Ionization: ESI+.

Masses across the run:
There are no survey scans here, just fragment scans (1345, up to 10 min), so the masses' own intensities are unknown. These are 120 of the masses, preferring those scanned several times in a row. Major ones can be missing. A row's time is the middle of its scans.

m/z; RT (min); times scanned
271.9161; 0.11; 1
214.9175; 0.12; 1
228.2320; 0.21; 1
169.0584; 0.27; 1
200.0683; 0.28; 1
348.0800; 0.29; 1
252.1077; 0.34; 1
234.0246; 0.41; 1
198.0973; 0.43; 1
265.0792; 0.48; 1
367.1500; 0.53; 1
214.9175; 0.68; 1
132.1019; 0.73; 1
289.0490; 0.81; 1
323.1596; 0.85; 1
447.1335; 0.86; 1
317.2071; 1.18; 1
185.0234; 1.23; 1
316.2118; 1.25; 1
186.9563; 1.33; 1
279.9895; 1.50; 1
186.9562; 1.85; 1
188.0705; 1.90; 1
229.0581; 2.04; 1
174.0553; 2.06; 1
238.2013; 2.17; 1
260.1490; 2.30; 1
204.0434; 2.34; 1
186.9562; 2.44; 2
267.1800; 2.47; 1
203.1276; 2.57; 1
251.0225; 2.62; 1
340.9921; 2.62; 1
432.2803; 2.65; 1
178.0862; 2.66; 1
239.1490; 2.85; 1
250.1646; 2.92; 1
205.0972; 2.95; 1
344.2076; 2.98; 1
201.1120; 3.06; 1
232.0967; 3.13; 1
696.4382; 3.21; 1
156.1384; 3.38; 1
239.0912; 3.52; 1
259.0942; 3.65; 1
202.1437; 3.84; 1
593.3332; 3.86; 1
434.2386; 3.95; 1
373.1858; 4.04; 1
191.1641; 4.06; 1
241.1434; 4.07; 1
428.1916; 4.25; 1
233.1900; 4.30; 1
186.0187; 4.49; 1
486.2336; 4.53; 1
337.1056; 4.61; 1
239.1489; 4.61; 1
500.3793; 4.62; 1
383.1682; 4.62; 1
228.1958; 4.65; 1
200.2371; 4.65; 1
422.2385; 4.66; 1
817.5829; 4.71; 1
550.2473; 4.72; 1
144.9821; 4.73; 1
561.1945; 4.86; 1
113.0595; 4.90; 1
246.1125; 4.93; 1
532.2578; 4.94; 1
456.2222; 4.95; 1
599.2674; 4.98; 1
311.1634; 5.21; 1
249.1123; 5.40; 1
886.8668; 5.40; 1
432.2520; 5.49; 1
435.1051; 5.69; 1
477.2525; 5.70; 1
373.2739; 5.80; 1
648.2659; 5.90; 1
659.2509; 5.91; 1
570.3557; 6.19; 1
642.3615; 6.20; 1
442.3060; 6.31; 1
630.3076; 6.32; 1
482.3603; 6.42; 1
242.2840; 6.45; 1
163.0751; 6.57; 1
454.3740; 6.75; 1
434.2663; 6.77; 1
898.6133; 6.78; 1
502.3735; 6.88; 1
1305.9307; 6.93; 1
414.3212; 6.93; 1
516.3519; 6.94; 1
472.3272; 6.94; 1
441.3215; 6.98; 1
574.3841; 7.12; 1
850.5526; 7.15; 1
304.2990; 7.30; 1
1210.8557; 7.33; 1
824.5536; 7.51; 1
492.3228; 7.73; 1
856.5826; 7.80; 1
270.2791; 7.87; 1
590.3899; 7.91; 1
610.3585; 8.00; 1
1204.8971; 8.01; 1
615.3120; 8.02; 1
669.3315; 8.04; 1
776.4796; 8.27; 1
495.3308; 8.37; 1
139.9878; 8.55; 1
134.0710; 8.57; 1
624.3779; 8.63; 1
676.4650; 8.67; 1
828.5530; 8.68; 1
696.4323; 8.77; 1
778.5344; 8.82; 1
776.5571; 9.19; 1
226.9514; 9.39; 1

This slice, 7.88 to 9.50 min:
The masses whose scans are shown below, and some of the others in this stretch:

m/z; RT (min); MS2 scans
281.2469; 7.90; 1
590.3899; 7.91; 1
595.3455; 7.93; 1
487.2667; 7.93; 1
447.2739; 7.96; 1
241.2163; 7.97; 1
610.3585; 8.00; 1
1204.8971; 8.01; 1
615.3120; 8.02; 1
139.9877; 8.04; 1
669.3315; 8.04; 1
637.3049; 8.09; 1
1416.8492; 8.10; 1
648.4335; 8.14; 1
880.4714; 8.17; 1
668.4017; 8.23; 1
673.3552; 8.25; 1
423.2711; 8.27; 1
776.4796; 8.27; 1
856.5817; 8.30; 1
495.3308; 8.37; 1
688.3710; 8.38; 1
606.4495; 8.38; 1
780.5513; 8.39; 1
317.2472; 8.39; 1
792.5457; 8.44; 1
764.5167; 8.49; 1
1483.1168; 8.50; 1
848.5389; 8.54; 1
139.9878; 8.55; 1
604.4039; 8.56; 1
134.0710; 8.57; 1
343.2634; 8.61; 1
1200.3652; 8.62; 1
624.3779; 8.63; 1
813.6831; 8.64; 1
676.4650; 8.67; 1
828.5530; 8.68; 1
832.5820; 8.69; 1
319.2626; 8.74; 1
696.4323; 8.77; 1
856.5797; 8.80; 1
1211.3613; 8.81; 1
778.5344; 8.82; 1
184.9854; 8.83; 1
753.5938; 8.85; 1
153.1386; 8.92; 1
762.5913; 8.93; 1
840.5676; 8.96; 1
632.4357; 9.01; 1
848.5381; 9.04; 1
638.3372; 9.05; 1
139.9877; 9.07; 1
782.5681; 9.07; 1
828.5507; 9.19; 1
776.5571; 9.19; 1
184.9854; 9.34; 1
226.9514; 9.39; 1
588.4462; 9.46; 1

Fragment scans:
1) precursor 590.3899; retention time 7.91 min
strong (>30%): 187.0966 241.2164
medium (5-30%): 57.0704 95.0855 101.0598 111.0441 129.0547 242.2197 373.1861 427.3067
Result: C30H56NO10+; most likely C30H52O10 as [M+NH4]+. No structure assigned. Estimated probability 0.99. Likely class: Carboxylic acids and derivatives.
Annotated peaks: 57.0704 = C4H9+; 95.0855 = C7H11+; 101.0598 = C5H9O2+; 111.0441 = C6H7O2+; 129.0547 = C6H9O3+; 187.0966 = C9H15O4+; 241.2164 = C15H29O2+; 373.1861 = C18H29O8+; 427.3067 = C24H43O6+ (C6H13NO4 lost)

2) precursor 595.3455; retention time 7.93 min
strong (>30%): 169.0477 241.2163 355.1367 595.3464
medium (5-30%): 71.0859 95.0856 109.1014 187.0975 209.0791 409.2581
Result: Comes out with scan 1, and the two masses fit one molecule, C30H52O10, as [M+NH4]+ there and [M+Na]+ here. So this ion is probably C30H52NaO10+.
Annotated peaks: 71.0859 = C5H11+; 95.0856 = C7H11+; 109.1014 = C8H13+; 169.0477 = C6H10NaO4+; 187.0975 = C9H15O4+; 209.0791 = C9H14NaO4+; 241.2163 = C15H29O2+; 355.1367 = C15H24NaO8+; 409.2581 = C23H37O6+ (C7H15NaO4 lost); 595.3464 = C30H52NaO10+ precursor

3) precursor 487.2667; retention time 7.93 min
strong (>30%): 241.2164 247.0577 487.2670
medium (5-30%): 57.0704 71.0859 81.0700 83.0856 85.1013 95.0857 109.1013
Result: Best ion formula, uncertain: C26H40NaO7+. Estimated probability 0.51.
Annotated peaks: 57.0704 = C4H9+; 71.0859 = C5H11+; 81.0700 = C6H9+; 83.0856 = C6H11+; 85.1013 = C6H13+; 95.0857 = C7H11+; 109.1013 = C8H13+; 241.2164 = C15H29O2+; 247.0577 = C11H12NaO5+; 487.2670 = C26H40NaO7+ precursor

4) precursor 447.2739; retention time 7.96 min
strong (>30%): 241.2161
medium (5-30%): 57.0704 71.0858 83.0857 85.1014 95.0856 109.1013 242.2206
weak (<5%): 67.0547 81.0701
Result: Best ion formula, uncertain: C26H39O6+. Estimated probability 0.64.
Annotated peaks: 57.0704 = C4H9+; 71.0858 = C5H11+; 83.0857 = C6H11+; 85.1014 = C6H13+; 95.0856 = C7H11+; 109.1013 = C8H13+; 241.2161 = C15H29O2+

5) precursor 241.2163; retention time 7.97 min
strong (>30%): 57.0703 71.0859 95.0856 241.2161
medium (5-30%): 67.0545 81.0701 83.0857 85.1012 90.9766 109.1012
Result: Ion formula C15H29O2+; adduct and structure open. Estimated probability 1.00. Likely class: Fatty Acyls.
Annotated peaks: 57.0703 = C4H9+ (C11H20O2 lost); 67.0545 = C5H7+ (C10H22O2 lost); 71.0859 = C5H11+ (C10H18O2 lost); 81.0701 = C6H9+ (C9H20O2 lost); 83.0857 = C6H11+ (C9H18O2 lost); 85.1012 = C6H13+ (C9H16O2 lost); 95.0856 = C7H11+ (C8H18O2 lost); 109.1012 = C8H13+ (C7H16O2 lost); 241.2161 = C15H29O2+ precursor

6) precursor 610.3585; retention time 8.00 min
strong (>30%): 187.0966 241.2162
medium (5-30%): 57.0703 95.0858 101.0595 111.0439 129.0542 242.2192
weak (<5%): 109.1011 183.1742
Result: Best ion formula, uncertain: C32H52NO10+. Estimated probability 0.51.
Annotated peaks: 57.0703 = C4H9+; 95.0858 = C7H11+; 101.0595 = C5H9O2+; 109.1011 = C8H13+; 111.0439 = C6H7O2+; 129.0542 = C6H9O3+; 187.0966 = C9H15O4+; 241.2162 = C15H29O2+

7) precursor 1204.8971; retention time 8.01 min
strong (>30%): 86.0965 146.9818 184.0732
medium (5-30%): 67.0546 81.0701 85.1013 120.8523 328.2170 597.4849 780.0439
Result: By mass alone: 86.0965 C5H12N+, 85.1013 C6H13+, 81.0701 C6H9+, 67.0546 C5H7+.

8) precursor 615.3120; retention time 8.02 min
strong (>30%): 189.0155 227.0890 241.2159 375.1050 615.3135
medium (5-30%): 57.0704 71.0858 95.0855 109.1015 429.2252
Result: By mass alone: 109.1015 C8H13+, 95.0855 C7H11+, 71.0858 C5H11+, 57.0704 C4H9+.

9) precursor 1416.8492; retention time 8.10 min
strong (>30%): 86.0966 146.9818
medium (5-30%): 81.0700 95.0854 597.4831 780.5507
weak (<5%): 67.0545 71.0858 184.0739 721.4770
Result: By mass alone: 95.0854 C7H11+, 86.0966 C5H12N+, 81.0700 C6H9+.

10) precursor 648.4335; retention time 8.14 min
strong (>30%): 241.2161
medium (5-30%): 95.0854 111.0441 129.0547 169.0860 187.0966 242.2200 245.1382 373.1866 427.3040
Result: By mass alone: 129.0547 C6H9O3+, 111.0441 C6H7O2+, 95.0854 C7H11+. Tentative formulas, best first: C33H62NO11+ 0.20.

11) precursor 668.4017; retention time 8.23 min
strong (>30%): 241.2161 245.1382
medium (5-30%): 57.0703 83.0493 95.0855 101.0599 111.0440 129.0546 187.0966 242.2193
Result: By mass alone: 129.0546 C6H9O3+, 111.0440 C6H7O2+, 101.0599 C5H9O2+, 95.0855 C7H11+, 83.0493 C5H7O+, 57.0703 C4H9+.

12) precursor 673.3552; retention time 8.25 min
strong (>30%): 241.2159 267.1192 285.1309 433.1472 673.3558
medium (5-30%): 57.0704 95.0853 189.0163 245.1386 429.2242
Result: By mass alone: 95.0853 C7H11+, 57.0704 C4H9+.

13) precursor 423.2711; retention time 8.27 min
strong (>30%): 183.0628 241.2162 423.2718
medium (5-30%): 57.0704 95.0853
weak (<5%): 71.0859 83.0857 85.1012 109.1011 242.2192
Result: By mass alone: 109.1011 C8H13+, 95.0853 C7H11+, 85.1012 C6H13+, 83.0857 C6H11+, 71.0859 C5H11+, 57.0704 C4H9+. Tentative formulas, best first: C22H38F3O4+ 0.22.

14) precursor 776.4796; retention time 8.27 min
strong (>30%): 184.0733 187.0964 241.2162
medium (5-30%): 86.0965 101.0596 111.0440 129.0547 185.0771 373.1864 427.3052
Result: By mass alone: 129.0547 C6H9O3+, 111.0440 C6H7O2+, 101.0596 C5H9O2+, 86.0965 C5H12N+.

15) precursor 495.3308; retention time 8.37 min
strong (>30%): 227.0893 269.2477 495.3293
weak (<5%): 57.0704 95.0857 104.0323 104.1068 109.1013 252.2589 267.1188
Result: By mass alone: 109.1013 C8H13+, 104.1068 C5H14NO+, 95.0857 C7H11+, 57.0704 C4H9+.

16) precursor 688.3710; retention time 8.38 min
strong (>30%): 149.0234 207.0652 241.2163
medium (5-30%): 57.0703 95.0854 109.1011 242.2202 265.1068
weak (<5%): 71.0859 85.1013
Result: By mass alone: 109.1011 C8H13+, 95.0854 C7H11+, 57.0703 C4H9+. Tentative formulas, best first: C37H54NO11+ 0.13.

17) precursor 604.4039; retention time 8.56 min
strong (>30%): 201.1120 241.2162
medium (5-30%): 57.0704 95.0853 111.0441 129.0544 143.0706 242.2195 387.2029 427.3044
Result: By mass alone: 143.0706 C7H11O3+, 129.0544 C6H9O3+, 111.0441 C6H7O2+, 95.0853 C7H11+, 57.0704 C4H9+. Tentative formulas, best first: C31H58NO10+ 0.23.

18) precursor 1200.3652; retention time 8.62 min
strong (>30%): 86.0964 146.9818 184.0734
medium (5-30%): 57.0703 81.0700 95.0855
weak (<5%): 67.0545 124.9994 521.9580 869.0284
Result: By mass alone: 95.0855 C7H11+, 86.0964 C5H12N+, 81.0700 C6H9+, 57.0703 C4H9+.

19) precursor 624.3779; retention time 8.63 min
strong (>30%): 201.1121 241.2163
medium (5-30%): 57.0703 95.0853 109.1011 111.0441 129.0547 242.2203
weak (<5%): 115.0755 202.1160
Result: By mass alone: 129.0547 C6H9O3+, 111.0441 C6H7O2+, 109.1011 C8H13+, 95.0853 C7H11+, 57.0703 C4H9+.

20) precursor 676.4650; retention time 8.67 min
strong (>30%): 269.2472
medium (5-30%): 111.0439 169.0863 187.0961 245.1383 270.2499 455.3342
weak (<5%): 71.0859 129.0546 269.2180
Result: By mass alone: 169.0863 C9H13O3+, 111.0439 C6H7O2+.

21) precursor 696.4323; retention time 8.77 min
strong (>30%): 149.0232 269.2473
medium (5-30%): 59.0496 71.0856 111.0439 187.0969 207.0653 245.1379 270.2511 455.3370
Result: Tentative formulas, best first: C37H62NO11+ 0.74. The first would be C37H58O11 as [M+NH4]+. If C37H62NO11+: peaks explained: 455.3370 C26H47O6+, 269.2473 C17H33O2+, 245.1379 C12H21O5+, 207.0653 C11H11O4+, 187.0969 C9H15O4+, 149.0232 C8H5O3+, 111.0439 C6H7O2+, 71.0856 C5H11+, 59.0496 C3H7O+.

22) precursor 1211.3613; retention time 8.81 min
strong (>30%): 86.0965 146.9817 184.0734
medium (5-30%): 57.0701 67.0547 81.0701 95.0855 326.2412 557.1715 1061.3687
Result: By mass alone: 95.0855 C7H11+, 86.0965 C5H12N+, 81.0701 C6H9+, 67.0547 C5H7+, 57.0701 C4H9+.

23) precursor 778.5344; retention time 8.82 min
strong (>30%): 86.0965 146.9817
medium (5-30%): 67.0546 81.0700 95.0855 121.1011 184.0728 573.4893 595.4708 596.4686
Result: C42H78NNaO8P+; most likely C42H78NO8P as [M+Na]+. No structure assigned. Estimated probability 0.93. Likely class: Glycerophospholipids.
Annotated peaks: 67.0546 = C5H7+; 81.0700 = C6H9+; 86.0965 = C5H12N+; 95.0855 = C7H11+; 121.1011 = C9H13+; 146.9817 = C2H5NaO4P+; 573.4893 = C37H65O4+

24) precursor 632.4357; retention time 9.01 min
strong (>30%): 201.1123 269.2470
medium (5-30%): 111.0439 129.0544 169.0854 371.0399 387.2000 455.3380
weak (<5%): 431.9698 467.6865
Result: Best ion formula, uncertain: C33H62NO10+. This spectrum alone may not be enough to confirm it. Estimated probability 0.58.
Ranked candidates for C33H58O10 [M+NH4]+: CCCCCCCCCCCCCCCC(=O)OCC(COC(=O)CCCCC(=O)OC)OC(=O)CCCCC(=O)OC (0.07); C=C(CCCCCCCCCCCCCC)OOCC(COC(=O)CCCCC(=O)OC)OC(=O)CCCCC(=O)OC (0.04); other (0.89)
Annotated peaks: 111.0439 = C6H7O2+; 129.0544 = C6H9O3+; 169.0854 = C9H13O3+; 201.1123 = C10H17O4+; 269.2470 = C17H33O2+; 455.3380 = C26H47O6+ (C7H15NO4 lost)

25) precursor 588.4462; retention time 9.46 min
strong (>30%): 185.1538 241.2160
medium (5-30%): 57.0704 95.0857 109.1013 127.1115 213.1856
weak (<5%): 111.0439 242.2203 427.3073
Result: By mass alone: 127.1115 C8H15O+, 109.1013 C8H13+, 95.0857 C7H11+, 57.0704 C4H9+.

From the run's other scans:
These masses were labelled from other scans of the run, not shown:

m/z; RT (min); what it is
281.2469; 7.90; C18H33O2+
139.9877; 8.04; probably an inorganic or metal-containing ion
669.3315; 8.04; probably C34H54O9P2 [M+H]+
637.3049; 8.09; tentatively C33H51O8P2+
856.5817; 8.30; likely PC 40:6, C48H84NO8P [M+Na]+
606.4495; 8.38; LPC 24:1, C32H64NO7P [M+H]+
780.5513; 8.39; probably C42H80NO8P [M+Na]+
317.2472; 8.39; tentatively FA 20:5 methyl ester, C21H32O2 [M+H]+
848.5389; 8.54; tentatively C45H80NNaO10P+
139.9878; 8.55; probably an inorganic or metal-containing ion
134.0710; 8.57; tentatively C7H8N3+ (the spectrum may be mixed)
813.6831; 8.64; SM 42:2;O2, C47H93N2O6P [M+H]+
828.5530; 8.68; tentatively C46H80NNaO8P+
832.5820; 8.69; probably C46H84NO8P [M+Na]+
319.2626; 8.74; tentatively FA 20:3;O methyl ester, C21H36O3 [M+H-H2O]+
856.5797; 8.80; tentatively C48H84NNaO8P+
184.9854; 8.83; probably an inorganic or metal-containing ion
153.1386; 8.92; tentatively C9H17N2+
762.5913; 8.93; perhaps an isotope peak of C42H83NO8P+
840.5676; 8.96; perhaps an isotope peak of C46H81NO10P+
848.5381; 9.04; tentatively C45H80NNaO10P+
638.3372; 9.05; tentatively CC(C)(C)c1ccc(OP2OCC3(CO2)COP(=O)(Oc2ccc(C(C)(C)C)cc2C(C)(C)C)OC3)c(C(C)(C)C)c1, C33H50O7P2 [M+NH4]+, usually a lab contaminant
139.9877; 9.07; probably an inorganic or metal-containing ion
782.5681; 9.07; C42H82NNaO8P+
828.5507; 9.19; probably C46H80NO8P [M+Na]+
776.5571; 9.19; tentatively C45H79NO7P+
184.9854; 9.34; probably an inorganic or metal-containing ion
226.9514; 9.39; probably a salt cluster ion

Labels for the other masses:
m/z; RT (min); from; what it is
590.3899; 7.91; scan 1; probably C30H52O10 [M+NH4]+
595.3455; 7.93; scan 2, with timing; probably [M+Na]+ of the molecule that gives 590.3899 (C30H52O10)
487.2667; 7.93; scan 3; tentatively C26H40NaO7+
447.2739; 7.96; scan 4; tentatively C26H39O6+
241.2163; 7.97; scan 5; C15H29O2+
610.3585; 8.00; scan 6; tentatively C32H52NO10+
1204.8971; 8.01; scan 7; not assigned
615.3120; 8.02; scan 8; not assigned
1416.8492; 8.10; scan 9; not assigned
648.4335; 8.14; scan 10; not assigned
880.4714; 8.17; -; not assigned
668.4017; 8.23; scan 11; not assigned
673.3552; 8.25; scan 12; not assigned
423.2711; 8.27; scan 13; not assigned
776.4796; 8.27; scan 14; not assigned
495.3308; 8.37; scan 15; not assigned
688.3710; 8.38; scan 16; not assigned
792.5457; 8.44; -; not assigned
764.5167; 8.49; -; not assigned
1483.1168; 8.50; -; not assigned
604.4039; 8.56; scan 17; not assigned
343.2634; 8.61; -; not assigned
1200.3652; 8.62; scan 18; not assigned
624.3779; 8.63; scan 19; not assigned
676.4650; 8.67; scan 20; not assigned
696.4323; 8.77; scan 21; not assigned
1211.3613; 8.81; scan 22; not assigned
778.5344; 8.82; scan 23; probably C42H78NO8P [M+Na]+
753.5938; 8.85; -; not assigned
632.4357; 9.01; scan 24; tentatively C33H62NO10+
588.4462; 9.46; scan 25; not assigned

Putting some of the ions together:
- At 7.91 min, 2 masses probably come from one molecule, C30H52O10: 590.3899 [M+NH4]+ and 595.3455 [M+Na]+.